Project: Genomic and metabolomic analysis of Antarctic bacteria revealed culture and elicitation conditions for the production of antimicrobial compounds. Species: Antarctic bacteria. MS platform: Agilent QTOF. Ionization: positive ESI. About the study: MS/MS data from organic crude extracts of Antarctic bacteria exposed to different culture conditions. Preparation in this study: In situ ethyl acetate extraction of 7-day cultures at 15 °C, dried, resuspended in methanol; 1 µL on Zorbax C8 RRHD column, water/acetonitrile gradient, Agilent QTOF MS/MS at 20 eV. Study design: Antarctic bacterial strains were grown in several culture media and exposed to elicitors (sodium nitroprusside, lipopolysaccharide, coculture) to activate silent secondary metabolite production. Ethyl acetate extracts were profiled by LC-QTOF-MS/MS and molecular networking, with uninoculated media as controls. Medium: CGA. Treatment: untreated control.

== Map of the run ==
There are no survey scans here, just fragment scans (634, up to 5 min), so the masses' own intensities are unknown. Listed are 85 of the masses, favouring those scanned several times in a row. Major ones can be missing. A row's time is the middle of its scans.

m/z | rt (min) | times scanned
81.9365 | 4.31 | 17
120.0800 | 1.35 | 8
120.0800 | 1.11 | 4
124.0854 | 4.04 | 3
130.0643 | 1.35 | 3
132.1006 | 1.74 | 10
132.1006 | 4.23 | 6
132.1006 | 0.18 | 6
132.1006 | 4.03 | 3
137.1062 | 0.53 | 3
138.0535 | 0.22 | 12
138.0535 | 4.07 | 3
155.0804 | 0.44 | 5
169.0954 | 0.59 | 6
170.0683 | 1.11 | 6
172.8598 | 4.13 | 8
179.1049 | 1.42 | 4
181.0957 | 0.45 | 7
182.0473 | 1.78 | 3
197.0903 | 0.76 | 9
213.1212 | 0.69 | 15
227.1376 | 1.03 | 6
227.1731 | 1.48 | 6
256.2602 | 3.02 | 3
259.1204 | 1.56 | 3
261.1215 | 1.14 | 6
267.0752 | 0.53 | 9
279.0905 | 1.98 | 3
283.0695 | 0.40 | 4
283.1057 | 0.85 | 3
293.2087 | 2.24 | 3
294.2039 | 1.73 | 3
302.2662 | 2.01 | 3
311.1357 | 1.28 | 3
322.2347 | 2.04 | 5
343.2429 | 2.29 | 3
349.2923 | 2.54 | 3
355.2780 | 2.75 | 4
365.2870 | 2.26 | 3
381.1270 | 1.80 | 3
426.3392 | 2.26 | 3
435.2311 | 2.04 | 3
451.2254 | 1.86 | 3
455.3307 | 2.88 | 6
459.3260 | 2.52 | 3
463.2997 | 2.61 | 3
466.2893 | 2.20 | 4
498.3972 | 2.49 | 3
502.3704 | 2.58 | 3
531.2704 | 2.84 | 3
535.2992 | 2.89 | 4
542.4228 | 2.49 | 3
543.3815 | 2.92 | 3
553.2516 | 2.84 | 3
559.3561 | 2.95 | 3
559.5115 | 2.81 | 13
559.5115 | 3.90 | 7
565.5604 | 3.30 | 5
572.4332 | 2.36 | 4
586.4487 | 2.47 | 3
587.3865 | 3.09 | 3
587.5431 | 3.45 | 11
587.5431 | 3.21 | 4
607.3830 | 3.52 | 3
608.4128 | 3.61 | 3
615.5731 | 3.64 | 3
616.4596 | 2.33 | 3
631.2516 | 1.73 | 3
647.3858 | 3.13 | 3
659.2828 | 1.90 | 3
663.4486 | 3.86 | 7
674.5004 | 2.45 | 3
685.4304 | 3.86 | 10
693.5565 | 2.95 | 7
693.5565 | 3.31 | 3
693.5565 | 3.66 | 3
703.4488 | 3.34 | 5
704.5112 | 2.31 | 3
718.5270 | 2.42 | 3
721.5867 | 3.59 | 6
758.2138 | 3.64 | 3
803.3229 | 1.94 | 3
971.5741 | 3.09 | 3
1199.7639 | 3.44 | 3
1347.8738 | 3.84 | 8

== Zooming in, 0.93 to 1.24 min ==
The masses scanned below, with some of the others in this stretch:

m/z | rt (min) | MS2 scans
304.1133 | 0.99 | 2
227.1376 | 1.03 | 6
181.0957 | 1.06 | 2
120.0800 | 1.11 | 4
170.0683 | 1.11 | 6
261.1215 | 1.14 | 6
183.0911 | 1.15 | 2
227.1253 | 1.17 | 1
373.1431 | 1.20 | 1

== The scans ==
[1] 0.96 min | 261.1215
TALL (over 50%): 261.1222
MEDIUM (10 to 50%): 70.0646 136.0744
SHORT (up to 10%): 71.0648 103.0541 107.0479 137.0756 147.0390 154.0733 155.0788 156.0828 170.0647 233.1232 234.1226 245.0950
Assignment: [M+H]+ of C14H16N2O3; probably cyclo(tyrosyl-prolyl), O=C1NC(Cc2ccc(O)cc2)C(=O)N2CCCC12 or a near isomer. Likely class: Carboxylic acids and derivatives. This scan alone may not settle the call.
Peaks:
- 261.1222 = C14H17N2O3+ precursor
- 136.0744 = C8H10NO+ (loss of C6H7NO2)
- 107.0479 = C7H7O+ (loss of C7H10N2O2)
- 103.0541 = C8H7+ (loss of C6H10N2O3)
- 70.0646 = C4H8N+ (loss of C10H9NO3)

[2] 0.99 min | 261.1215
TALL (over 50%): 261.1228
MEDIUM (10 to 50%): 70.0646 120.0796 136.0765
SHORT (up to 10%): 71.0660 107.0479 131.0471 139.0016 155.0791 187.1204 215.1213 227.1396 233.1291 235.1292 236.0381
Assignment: [M+H]+ of C14H16N2O3; probably cyclo(tyrosyl-prolyl), O=C1NC(Cc2ccc(O)cc2)C(=O)N2CCCC12 or a near isomer. Likely class: Carboxylic acids and derivatives.
Peaks:
- 261.1228 = C14H17N2O3+ precursor
- 233.1291 = C13H17N2O2+ (loss of CO)
- 136.0765 = C8H10NO+ (loss of C6H7NO2)
- 131.0471 = C9H7O+ (loss of C5H10N2O2)
- 120.0796 = C8H10N+ (loss of C6H7NO3)
- 107.0479 = C7H7O+ (loss of C7H10N2O2)
- 70.0646 = C4H8N+ (loss of C10H9NO3)

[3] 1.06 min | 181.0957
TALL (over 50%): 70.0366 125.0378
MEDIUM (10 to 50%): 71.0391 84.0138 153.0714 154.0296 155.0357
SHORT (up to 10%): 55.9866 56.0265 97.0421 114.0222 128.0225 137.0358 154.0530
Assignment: The ion is C9H13N2O2+. This scan alone may not settle the call. Some main peaks are unassigned, so the spectrum may be mixed.

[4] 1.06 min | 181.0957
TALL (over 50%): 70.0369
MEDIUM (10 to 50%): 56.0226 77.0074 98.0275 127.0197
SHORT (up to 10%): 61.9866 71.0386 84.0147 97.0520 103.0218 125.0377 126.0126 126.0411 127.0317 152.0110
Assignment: The ion is C9H13N2O2+. This scan alone may not settle the call. Some main peaks are unassigned, so the spectrum may be mixed.

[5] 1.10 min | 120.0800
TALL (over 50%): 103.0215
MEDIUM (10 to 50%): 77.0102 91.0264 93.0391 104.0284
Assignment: Tentative composition C8H10N+.

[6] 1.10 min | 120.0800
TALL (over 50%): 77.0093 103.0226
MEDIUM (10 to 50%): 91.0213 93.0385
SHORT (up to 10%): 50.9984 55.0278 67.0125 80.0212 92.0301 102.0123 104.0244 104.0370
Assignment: Tentative composition C8H10N+. Some main peaks are unassigned, so the spectrum may be mixed.

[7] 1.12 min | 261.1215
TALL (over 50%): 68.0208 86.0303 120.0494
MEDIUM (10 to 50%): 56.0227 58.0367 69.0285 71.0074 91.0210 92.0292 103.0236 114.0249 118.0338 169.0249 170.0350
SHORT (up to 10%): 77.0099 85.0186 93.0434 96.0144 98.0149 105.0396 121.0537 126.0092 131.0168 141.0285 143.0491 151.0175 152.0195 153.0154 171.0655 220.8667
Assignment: The ion is C14H17N2O3+. This scan alone may not settle the call. Some main peaks are unassigned, so the spectrum may be mixed.

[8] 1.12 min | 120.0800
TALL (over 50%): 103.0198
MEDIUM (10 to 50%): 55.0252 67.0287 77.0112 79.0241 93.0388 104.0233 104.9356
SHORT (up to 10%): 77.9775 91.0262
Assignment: Tentative composition C8H10N+. This scan alone may not settle the call.

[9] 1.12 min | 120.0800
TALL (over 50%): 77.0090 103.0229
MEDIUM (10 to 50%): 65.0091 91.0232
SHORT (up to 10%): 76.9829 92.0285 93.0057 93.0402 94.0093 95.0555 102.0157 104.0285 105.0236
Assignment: Tentative composition C8H10N+. Some main peaks are unassigned, so the spectrum may be mixed.

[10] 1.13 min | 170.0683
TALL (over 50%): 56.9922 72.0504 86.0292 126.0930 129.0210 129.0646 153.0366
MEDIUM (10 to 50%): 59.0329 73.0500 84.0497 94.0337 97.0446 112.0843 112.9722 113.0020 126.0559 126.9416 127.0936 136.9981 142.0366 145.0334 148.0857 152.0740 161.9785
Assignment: Mass differences fit C2H4 to 142.0366. Small ions: 126.0559 C6H8NO2+.

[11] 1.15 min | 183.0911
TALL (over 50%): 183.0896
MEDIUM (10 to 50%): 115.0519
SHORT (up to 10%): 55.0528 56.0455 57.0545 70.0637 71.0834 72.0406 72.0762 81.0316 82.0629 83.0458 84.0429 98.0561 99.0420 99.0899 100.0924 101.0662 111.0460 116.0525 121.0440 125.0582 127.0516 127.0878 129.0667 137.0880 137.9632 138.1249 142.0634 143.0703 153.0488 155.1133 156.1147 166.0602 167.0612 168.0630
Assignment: Tentative composition C12H11N2+.

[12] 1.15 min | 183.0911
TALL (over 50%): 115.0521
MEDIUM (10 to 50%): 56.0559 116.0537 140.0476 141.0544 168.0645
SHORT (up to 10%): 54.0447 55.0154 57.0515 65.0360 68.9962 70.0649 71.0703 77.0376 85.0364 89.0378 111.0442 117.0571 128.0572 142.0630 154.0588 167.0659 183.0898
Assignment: The ion is C12H11N2+. This scan alone may not settle the call. Some main peaks are unassigned, so the spectrum may be mixed.

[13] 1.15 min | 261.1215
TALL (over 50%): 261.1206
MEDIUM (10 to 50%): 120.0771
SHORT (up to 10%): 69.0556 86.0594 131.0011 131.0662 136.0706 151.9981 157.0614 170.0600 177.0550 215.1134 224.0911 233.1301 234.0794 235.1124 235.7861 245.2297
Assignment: Tentative composition C14H17N2O3+.

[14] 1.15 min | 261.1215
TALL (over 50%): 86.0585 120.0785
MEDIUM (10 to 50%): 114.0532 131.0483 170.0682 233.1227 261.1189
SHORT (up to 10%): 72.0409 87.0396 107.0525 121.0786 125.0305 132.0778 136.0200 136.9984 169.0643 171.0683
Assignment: Likely cyclo(Phe-4-Hyp), O=C1C(Cc2ccccc2)N=C(O)C2CC(O)CN12 (C14H16N2O3, [M+H]+). Likely class: Carboxylic acids and derivatives.
Candidates for C14H16N2O3 [M+H]+, with the chance of each:
- cyclo(Phe-4-Hyp), O=C1C(Cc2ccccc2)N=C(O)C2CC(O)CN12 (70%)
- cyclo(-L-Phe-D-6-Hyp), O=C1C(Cc2ccccc2)N=C(O)C2(O)CCCN12 (10%)
- none of these (20%)
Peaks:
- 169.0643 = C12H9O+ (loss of C2H8N2O2)
- 131.0483 = C9H7O+ (loss of C5H10N2O2)
- 114.0532 = C5H8NO2+ (loss of C9H9NO)
- 86.0585 = C4H8NO+ (loss of C10H9NO2)

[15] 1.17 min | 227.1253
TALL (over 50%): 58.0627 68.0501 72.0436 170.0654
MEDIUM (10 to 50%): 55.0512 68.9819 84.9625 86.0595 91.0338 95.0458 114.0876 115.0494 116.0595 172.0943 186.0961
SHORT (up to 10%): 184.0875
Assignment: Small ions: 68.0501 C4H6N+.

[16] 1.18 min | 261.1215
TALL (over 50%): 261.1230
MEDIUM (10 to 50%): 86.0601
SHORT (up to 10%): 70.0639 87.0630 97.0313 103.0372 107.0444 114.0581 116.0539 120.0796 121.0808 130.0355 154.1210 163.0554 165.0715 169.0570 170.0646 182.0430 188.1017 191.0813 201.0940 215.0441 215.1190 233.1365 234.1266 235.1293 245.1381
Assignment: Ion C14H17N2O3+, likely [M+H]+ of C14H16N2O3; structure open.

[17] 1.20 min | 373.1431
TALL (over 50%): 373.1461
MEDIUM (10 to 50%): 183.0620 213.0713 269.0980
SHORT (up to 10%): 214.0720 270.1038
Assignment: Tentative composition C15H26NaO9+.
Candidates for C15H26O9 [M+Na]+, with the chance of each:
- CC(O)CC(=O)OC(C)CC(=O)OC(C)CC(=O)OCC(O)CO (8%)
- 2,3-bis(3-hydroxybutanoyloxy)propyl 3-hydroxybutanoate, CC(O)CC(=O)OCC(COC(=O)CC(C)O)OC(=O)CC(C)O (5%)
- none of these (87%)
Peaks:
- 373.1461 = C15H26NaO9+ precursor
- 269.0980 = C11H18NaO6+ (loss of C4H8O3)
- 213.0713 = C8H14NaO5+ (loss of C7H12O4)
- 183.0620 = C7H12NaO4+ (loss of C8H14O5)

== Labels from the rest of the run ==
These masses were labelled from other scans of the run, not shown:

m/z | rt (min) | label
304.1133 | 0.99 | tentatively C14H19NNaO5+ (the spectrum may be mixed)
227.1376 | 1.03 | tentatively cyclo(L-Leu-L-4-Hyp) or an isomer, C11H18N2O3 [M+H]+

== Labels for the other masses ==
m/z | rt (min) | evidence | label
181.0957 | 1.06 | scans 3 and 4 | probably C9H13N2O2+ (the spectrum may be mixed)
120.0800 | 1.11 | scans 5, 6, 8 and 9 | tentatively C8H10N+
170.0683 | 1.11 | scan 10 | no label
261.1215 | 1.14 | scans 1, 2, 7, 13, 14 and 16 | likely cyclo(tyrosyl-prolyl) or an isomer, C14H16N2O3 [M+H]+
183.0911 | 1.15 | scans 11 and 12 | tentatively C12H11N2+
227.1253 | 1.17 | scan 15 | no label
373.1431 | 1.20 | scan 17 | tentatively C15H26NaO9+